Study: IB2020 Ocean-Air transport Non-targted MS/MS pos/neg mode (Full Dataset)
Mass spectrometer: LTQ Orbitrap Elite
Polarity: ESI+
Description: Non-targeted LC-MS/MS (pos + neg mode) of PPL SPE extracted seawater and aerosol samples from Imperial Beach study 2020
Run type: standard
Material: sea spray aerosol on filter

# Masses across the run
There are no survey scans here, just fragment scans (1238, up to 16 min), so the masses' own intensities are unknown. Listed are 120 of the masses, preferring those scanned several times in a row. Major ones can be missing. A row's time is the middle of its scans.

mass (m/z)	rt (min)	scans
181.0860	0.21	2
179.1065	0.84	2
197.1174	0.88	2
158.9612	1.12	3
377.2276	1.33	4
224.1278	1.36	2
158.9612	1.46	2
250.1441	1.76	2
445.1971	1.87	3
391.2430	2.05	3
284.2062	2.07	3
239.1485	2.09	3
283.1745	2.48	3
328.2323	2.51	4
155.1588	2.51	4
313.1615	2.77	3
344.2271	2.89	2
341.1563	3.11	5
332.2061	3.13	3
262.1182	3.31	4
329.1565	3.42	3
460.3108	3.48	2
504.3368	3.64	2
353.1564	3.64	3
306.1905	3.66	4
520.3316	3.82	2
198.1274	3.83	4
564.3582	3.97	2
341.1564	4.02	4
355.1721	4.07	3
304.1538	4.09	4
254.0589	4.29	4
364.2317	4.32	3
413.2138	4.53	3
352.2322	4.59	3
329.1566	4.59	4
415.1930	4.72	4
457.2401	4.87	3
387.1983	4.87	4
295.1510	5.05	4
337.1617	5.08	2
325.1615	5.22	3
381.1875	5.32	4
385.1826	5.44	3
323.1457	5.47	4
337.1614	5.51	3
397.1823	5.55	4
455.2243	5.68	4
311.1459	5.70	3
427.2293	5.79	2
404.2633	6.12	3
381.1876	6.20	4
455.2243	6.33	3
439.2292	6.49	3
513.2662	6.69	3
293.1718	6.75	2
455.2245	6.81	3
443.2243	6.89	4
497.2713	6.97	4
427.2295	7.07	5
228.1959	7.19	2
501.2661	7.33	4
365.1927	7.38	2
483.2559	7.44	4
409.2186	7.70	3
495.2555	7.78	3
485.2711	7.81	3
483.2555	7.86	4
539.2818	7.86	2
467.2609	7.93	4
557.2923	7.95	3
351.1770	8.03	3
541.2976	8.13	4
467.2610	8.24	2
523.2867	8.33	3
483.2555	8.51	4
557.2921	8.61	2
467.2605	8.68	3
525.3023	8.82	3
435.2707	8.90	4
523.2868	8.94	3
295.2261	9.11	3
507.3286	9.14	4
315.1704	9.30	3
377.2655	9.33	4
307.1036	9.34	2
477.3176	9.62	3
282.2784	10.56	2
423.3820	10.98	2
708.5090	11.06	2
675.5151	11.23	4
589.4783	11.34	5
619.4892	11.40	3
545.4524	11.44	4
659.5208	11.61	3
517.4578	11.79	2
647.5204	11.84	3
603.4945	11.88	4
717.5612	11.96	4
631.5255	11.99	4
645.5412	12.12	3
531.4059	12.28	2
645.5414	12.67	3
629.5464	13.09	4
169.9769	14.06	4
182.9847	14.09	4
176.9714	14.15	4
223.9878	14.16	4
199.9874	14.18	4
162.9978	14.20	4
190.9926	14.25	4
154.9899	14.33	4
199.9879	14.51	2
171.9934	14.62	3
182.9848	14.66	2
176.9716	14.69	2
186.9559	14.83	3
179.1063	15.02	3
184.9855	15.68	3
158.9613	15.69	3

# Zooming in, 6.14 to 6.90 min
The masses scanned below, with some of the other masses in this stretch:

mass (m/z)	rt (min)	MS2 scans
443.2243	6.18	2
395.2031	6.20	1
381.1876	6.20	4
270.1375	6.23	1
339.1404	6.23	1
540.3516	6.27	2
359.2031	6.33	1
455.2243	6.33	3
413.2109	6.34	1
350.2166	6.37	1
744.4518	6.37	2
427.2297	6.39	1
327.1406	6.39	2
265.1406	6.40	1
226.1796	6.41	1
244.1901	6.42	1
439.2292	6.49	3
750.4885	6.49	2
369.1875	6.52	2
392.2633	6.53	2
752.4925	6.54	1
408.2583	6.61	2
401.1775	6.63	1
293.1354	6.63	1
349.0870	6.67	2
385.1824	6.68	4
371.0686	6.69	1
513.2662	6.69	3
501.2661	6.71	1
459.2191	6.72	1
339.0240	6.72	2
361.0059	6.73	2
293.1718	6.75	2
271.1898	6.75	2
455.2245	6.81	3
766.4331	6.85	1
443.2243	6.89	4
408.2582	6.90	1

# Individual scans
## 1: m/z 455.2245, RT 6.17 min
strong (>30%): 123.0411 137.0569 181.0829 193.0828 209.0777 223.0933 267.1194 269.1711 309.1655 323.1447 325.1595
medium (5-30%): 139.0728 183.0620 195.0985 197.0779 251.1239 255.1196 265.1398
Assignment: C21H36NaO9+; most likely C21H36O9 as [M+Na]+. No structure assigned.
Peak formulas, by exact mass: 137.0569 = C6H10NaO2+ | 139.0728 = C6H12NaO2+ | 181.0829 = C8H14NaO3+ | 183.0620 = C7H12NaO4+ | 193.0828 = C9H14NaO3+ | 195.0985 = C9H16NaO3+ | 197.0779 = C8H14NaO4+ | 209.0777 = C9H14NaO4+ | 223.0933 = C10H16NaO4+ | 251.1239 = C12H20NaO4+ | 255.1196 = C11H20NaO5+ | 265.1398 = C13H22NaO4+ | 267.1194 = C12H20NaO5+ | 269.1711 = C13H26NaO4+ | 309.1655 = C15H26NaO5+ | 323.1447 = C15H24NaO6+

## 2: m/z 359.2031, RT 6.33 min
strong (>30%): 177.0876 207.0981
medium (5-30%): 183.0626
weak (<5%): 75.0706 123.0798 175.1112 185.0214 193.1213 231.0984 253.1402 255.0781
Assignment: Ion formula C14H27N6O5+; adduct and structure open. Likely class: Organonitrogen compounds. This scan alone may not settle the call.
Peak formulas, by exact mass: 177.0876 = C7H9N6+

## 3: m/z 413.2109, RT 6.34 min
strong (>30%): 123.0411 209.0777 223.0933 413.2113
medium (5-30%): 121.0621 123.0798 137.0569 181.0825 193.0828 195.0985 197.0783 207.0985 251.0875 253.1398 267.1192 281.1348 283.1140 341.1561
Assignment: Fragments with one fitting formula: 123.0798 C8H11O+.

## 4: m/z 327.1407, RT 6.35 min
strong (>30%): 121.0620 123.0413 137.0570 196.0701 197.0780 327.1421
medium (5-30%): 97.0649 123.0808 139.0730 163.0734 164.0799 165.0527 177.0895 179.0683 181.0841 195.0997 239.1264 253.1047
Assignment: C14H24NaO7+; most likely C14H24O7 as [M+Na]+. No structure assigned.
Peak formulas, by exact mass: 97.0649 = C6H9O+ | 121.0620 = C6H10NaO+ | 123.0808 = C8H11O+ | 137.0570 = C6H10NaO2+ | 139.0730 = C6H12NaO2+ | 177.0895 = C11H13O2+ | 197.0780 = C8H14NaO4+ | 239.1264 = C13H19O4+ | 253.1047 = C11H18NaO5+ | 327.1421 = C14H24NaO7+ (precursor)

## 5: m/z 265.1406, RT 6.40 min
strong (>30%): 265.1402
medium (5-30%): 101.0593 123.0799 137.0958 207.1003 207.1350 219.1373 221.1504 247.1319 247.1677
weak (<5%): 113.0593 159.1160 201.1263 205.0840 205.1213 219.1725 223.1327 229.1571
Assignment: C13H22NaO4+; most likely C13H22O4 as [M+Na]+. No structure assigned.
Peak formulas, by exact mass: 101.0593 = C5H9O2+ | 113.0593 = C6H9O2+ | 123.0799 = C8H11O+ | 137.0958 = C9H13O+ | 159.1160 = C12H15+ | 205.1213 = C13H17O2+ | 207.1350 = C11H20NaO2+ | 221.1504 = C12H22NaO2+ | 223.1327 = C13H19O3+ | 265.1402 = C13H22NaO4+ (precursor)

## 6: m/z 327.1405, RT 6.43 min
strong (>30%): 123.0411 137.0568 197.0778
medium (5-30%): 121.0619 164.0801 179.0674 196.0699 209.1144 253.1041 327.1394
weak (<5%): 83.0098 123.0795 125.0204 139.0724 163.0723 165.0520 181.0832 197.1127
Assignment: C14H24NaO7+; most likely C14H24O7 as [M+Na]+. No structure assigned.
Peak formulas, by exact mass: 121.0619 = C6H10NaO+ | 137.0568 = C6H10NaO2+ | 179.0674 = C8H12NaO3+ | 197.0778 = C8H14NaO4+ | 209.1144 = C10H18NaO3+ | 253.1041 = C11H18NaO5+ | 327.1394 = C14H24NaO7+ (precursor)

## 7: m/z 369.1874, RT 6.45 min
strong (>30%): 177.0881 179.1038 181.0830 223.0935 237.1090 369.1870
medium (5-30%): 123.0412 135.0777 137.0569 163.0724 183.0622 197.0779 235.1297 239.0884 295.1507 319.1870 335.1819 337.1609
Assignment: C17H30NaO7+; most likely C17H30O7 as [M+Na]+. No structure assigned.
Peak formulas, by exact mass: 135.0777 = C7H12NaO+ | 137.0569 = C6H10NaO2+ | 163.0724 = C8H12NaO2+ | 177.0881 = C9H14NaO2+ | 179.1038 = C9H16NaO2+ | 181.0830 = C8H14NaO3+ | 183.0622 = C7H12NaO4+ | 197.0779 = C8H14NaO4+ | 223.0935 = C10H16NaO4+ | 235.1297 = C12H20NaO3+ | 237.1090 = C11H18NaO4+ | 239.0884 = C10H16NaO5+ | 295.1507 = C14H24NaO5+ | 337.1609 = C16H26NaO6+ | 369.1870 = C17H30NaO7+ (precursor)

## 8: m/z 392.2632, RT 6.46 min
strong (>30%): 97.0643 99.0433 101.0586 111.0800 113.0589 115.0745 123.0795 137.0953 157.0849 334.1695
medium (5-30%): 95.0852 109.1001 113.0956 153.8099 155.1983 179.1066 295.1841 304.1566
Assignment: Ion formula probably C19H38NO7+.
Peak formulas, by exact mass: 95.0852 = C7H11+ | 97.0643 = C6H9O+ | 99.0433 = C5H7O2+ | 101.0586 = C5H9O2+ | 109.1001 = C8H13+ | 111.0800 = C7H11O+ | 113.0589 = C6H9O2+ | 113.0956 = C7H13O+ | 115.0745 = C6H11O2+ | 123.0795 = C8H11O+ | 137.0953 = C9H13O+ | 157.0849 = C8H13O3+ | 179.1066 = C11H15O2+

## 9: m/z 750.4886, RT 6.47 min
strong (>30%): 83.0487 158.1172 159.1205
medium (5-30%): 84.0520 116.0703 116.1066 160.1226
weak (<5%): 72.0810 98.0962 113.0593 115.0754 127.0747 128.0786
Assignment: Ion formula probably C40H68N3O10+.
Structure candidates for C40H67N3O10 [M+H]+, most likely first: COC1(C)CC(OC2C(C)C(=O)N(C)C(Cc3ccccc3)C(=O)N(C)CC(C)CC(C)(O)C(OC3OC(C)CC(N(C)C)C3O)C2C)OC(C)C1O 13% | not listed 87%
Peak formulas, by exact mass: 83.0487 = C5H7O+ | 115.0754 = C6H11O2+ | 116.0703 = C5H10NO2+ | 116.1066 = C6H14NO+ | 127.0747 = C7H11O2+ | 158.1172 = C8H16NO2+

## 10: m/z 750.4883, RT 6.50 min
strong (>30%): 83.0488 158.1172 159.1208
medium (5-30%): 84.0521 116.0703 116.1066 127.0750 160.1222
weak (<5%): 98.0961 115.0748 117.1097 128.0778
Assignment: Ion formula probably C40H68N3O10+.
Structure candidates for C40H67N3O10 [M+H]+, most likely first: COC1(C)CC(OC2C(C)C(=O)N(C)C(Cc3ccccc3)C(=O)N(C)CC(C)CC(C)(O)C(OC3OC(C)CC(N(C)C)C3O)C2C)OC(C)C1O 13% | not listed 87%
Peak formulas, by exact mass: 83.0488 = C5H7O+ | 115.0748 = C6H11O2+ | 116.0703 = C5H10NO2+ | 116.1066 = C6H14NO+ | 127.0750 = C7H11O2+ | 158.1172 = C8H16NO2+

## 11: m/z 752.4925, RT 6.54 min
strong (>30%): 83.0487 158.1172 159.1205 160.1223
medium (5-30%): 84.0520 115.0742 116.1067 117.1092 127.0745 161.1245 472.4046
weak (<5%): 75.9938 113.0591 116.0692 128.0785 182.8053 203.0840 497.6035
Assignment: Ion formula probably C41H70NO11+.
Peak formulas, by exact mass: 83.0487 = C5H7O+ | 115.0742 = C6H11O2+ | 116.1067 = C6H14NO+ | 127.0745 = C7H11O2+ | 158.1172 = C8H16NO2+

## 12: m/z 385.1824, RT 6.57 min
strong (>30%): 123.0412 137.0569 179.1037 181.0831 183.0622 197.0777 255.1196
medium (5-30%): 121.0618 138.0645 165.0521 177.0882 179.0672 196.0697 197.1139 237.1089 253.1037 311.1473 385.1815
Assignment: Ion formula probably C17H30NaO8+.
Peak formulas, by exact mass: 121.0618 = C6H10NaO+ | 137.0569 = C6H10NaO2+ | 165.0521 = C7H10NaO3+ | 177.0882 = C9H14NaO2+ | 179.0672 = C8H12NaO3+ | 179.1037 = C9H16NaO2+ | 181.0831 = C8H14NaO3+ | 183.0622 = C7H12NaO4+ | 197.0777 = C8H14NaO4+ | 197.1139 = C9H18NaO3+ | 237.1089 = C11H18NaO4+ | 253.1037 = C11H18NaO5+ | 255.1196 = C11H20NaO5+ | 311.1473 = C16H23O6+ | 385.1815 = C17H30NaO8+ (precursor)

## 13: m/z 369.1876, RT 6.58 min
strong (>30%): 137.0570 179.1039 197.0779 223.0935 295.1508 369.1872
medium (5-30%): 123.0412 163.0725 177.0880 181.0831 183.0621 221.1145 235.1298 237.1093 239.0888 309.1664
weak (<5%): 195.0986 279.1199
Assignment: C17H30NaO7+; most likely C17H30O7 as [M+Na]+. No structure assigned.
Peak formulas, by exact mass: 137.0570 = C6H10NaO2+ | 163.0725 = C8H12NaO2+ | 177.0880 = C9H14NaO2+ | 179.1039 = C9H16NaO2+ | 181.0831 = C8H14NaO3+ | 183.0621 = C7H12NaO4+ | 195.0986 = C9H16NaO3+ | 197.0779 = C8H14NaO4+ | 221.1145 = C11H18NaO3+ | 223.0935 = C10H16NaO4+ | 235.1298 = C12H20NaO3+ | 237.1093 = C11H18NaO4+ | 239.0888 = C10H16NaO5+ | 279.1199 = C13H20NaO5+ | 295.1508 = C14H24NaO5+ | 309.1664 = C15H26NaO5+ | 369.1872 = C17H30NaO7+ (precursor)

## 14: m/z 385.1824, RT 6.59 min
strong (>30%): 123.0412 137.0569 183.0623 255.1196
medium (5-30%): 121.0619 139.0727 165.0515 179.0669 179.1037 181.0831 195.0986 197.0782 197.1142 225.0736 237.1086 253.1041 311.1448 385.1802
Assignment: Ion formula probably C17H30NaO8+.
Peak formulas, by exact mass: 121.0619 = C6H10NaO+ | 137.0569 = C6H10NaO2+ | 139.0727 = C6H12NaO2+ | 165.0515 = C7H10NaO3+ | 179.0669 = C8H12NaO3+ | 179.1037 = C9H16NaO2+ | 181.0831 = C8H14NaO3+ | 183.0623 = C7H12NaO4+ | 195.0986 = C9H16NaO3+ | 197.0782 = C8H14NaO4+ | 197.1142 = C9H18NaO3+ | 237.1086 = C11H18NaO4+ | 253.1041 = C11H18NaO5+ | 255.1196 = C11H20NaO5+ | 311.1448 = C14H24NaO6+ | 385.1802 = C17H30NaO8+ (precursor)

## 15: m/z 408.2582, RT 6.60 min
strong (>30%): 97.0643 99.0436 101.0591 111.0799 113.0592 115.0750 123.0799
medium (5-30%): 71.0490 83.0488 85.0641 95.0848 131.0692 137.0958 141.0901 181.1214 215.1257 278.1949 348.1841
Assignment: C19H38NO8+; most likely C19H34O8 as [M+NH4]+. No structure assigned.
Peak formulas, by exact mass: 71.0490 = C4H7O+ | 83.0488 = C5H7O+ | 85.0641 = C5H9O+ | 95.0848 = C7H11+ | 97.0643 = C6H9O+ | 99.0436 = C5H7O2+ | 101.0591 = C5H9O2+ | 111.0799 = C7H11O+ | 113.0592 = C6H9O2+ | 115.0750 = C6H11O2+ | 123.0799 = C8H11O+ | 131.0692 = C6H11O3+ | 137.0958 = C9H13O+ | 141.0901 = C8H13O2+ | 181.1214 = C11H17O2+ | 278.1949 = C13H28NO5+

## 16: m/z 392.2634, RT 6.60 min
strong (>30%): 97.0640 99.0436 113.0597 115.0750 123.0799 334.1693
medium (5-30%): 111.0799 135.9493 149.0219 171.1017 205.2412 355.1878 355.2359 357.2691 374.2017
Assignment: Ion formula probably C19H38NO7+.
Peak formulas, by exact mass: 97.0640 = C6H9O+ | 99.0436 = C5H7O2+ | 111.0799 = C7H11O+ | 113.0597 = C6H9O2+ | 115.0750 = C6H11O2+ | 123.0799 = C8H11O+ | 149.0219 = C8H5O3+ | 171.1017 = C9H15O3+

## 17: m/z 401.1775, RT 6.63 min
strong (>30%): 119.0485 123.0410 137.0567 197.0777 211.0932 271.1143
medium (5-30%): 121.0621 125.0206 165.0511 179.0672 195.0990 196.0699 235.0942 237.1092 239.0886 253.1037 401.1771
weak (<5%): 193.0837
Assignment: Candidate ion formulas, none certain: C17H30NaO9+, score 0.20.

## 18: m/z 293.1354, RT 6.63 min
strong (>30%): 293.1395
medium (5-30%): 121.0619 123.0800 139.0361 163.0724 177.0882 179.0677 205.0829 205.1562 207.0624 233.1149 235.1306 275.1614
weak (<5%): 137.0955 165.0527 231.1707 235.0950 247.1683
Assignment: Losses from the precursor: C2H4O2 to 233.1149. Fragments with one fitting formula: 137.0955 C9H13O+, 123.0800 C8H11O+. Candidate ion formulas, none certain: C14H22NaO5+, score 0.10.

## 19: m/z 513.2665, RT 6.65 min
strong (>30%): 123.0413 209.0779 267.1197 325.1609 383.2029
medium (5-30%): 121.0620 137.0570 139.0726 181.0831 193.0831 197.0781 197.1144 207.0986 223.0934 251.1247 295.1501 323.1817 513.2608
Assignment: C24H42NaO10+; most likely C24H42O10 as [M+Na]+. No structure assigned.
Peak formulas, by exact mass: 121.0620 = C6H10NaO+ | 137.0570 = C6H10NaO2+ | 139.0726 = C6H12NaO2+ | 181.0831 = C8H14NaO3+ | 193.0831 = C9H14NaO3+ | 197.0781 = C8H14NaO4+ | 197.1144 = C9H18NaO3+ | 207.0986 = C10H16NaO3+ | 209.0779 = C9H14NaO4+ | 223.0934 = C10H16NaO4+ | 251.1247 = C12H20NaO4+ | 267.1197 = C12H20NaO5+ | 295.1501 = C14H24NaO5+ | 323.1817 = C16H28NaO5+ | 325.1609 = C15H26NaO6+ | 383.2029 = C18H32NaO7+ | 513.2608 = C24H42NaO10+ (precursor)

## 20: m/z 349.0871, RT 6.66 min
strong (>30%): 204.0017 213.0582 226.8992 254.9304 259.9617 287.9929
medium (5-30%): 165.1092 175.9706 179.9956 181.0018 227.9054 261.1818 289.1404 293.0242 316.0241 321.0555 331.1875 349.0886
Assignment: Losses from the precursor: C2H4 to 321.0555, C4H8 to 293.0242.

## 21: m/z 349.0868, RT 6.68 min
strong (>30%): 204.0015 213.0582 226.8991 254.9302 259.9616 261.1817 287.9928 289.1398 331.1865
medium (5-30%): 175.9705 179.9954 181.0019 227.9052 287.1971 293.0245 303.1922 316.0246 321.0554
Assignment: Losses from the precursor: C2H4 to 321.0554, C4H8 to 293.0245.

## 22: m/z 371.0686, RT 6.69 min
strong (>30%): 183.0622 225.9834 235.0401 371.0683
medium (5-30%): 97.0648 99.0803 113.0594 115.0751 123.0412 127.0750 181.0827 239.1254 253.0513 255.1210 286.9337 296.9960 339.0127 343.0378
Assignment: Losses from the precursor: C2H4 to 343.0378. Fragments with one fitting formula: 127.0750 C7H11O2+, 115.0751 C6H11O2+, 113.0594 C6H9O2+, 99.0803 C6H11O+, 97.0648 C6H9O+.

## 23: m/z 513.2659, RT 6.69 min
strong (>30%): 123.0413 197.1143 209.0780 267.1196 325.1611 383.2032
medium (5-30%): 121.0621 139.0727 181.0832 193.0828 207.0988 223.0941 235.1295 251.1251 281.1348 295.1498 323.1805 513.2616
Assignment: C24H42NaO10+; most likely C24H42O10 as [M+Na]+. No structure assigned.
Peak formulas, by exact mass: 121.0621 = C6H10NaO+ | 139.0727 = C6H12NaO2+ | 181.0832 = C8H14NaO3+ | 193.0828 = C9H14NaO3+ | 197.1143 = C9H18NaO3+ | 207.0988 = C10H16NaO3+ | 209.0780 = C9H14NaO4+ | 223.0941 = C10H16NaO4+ | 235.1295 = C12H20NaO3+ | 251.1251 = C12H20NaO4+ | 267.1196 = C12H20NaO5+ | 281.1348 = C13H22NaO5+ | 295.1498 = C14H24NaO5+ | 325.1611 = C15H26NaO6+ | 383.2032 = C18H32NaO7+ | 513.2616 = C24H42NaO10+ (precursor)

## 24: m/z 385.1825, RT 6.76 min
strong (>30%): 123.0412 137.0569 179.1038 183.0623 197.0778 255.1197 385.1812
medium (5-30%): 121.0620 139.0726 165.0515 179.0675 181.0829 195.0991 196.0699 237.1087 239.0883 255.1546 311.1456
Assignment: Ion formula probably C17H30NaO8+.
Peak formulas, by exact mass: 121.0620 = C6H10NaO+ | 137.0569 = C6H10NaO2+ | 139.0726 = C6H12NaO2+ | 165.0515 = C7H10NaO3+ | 179.0675 = C8H12NaO3+ | 179.1038 = C9H16NaO2+ | 181.0829 = C8H14NaO3+ | 183.0623 = C7H12NaO4+ | 195.0991 = C9H16NaO3+ | 197.0778 = C8H14NaO4+ | 237.1087 = C11H18NaO4+ | 239.0883 = C10H16NaO5+ | 255.1197 = C11H20NaO5+ | 311.1456 = C14H24NaO6+ | 385.1812 = C17H30NaO8+ (precursor)

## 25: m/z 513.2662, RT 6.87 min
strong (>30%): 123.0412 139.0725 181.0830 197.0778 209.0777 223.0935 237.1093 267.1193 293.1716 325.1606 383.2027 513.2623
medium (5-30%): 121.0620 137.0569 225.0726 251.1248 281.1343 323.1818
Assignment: C24H42NaO10+; most likely C24H42O10 as [M+Na]+. No structure assigned.
Peak formulas, by exact mass: 121.0620 = C6H10NaO+ | 137.0569 = C6H10NaO2+ | 139.0725 = C6H12NaO2+ | 181.0830 = C8H14NaO3+ | 197.0778 = C8H14NaO4+ | 209.0777 = C9H14NaO4+ | 223.0935 = C10H16NaO4+ | 225.0726 = C9H14NaO5+ | 237.1093 = C11H18NaO4+ | 251.1248 = C12H20NaO4+ | 267.1193 = C12H20NaO5+ | 281.1343 = C13H22NaO5+ | 293.1716 = C15H26NaO4+ | 323.1818 = C16H28NaO5+ | 325.1606 = C15H26NaO6+ | 383.2027 = C18H32NaO7+ | 513.2623 = C24H42NaO10+ (precursor)

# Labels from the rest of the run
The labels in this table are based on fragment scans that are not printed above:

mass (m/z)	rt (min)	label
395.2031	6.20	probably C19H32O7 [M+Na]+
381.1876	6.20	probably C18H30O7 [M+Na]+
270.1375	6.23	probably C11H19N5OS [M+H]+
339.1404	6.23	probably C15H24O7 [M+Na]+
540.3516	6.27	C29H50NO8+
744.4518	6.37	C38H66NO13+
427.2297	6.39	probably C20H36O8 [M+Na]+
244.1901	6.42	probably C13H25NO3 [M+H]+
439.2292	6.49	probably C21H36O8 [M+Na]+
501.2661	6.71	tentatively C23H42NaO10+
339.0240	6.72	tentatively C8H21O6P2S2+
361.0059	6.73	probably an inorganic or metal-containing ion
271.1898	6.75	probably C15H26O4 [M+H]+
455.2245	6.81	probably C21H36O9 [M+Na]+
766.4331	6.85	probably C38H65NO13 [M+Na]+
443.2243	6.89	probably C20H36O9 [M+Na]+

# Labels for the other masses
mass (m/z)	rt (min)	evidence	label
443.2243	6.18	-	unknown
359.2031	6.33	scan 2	probably C14H27N6O5+
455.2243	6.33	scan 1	probably C21H36O9 [M+Na]+
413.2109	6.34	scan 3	unknown
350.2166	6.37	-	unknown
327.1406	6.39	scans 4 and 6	probably C14H24O7 [M+Na]+
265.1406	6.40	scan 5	probably C13H22O4 [M+Na]+
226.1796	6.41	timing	probably [M+H-H2O]+ of the molecule that gives 244.1901 (C13H25NO3)
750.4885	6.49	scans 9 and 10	tentatively C40H68N3O10+
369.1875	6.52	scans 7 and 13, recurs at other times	probably C17H30O7 [M+Na]+ (perhaps background, or a peak's tail)
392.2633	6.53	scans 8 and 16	tentatively C19H38NO7+
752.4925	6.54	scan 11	tentatively C41H70NO11+
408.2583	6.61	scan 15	probably C19H34O8 [M+NH4]+
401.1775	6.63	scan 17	unknown
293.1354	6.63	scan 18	unknown
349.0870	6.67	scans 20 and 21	unknown
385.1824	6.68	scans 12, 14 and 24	tentatively C17H30NaO8+
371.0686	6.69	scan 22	unknown
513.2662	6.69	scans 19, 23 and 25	probably C24H42O10 [M+Na]+
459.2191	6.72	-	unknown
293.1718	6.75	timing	probably [M+Na]+ of the molecule that gives 271.1898 (C15H26O4)
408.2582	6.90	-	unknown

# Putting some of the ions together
- At 6.42 min, 2 masses probably come from one molecule, C13H25NO3: 244.1901 [M+H]+ and 226.1796 [M+H-H2O]+.
- At 6.75 min, 2 masses probably come from one molecule, C15H26O4: 271.1898 [M+H]+ and 293.1718 [M+Na]+.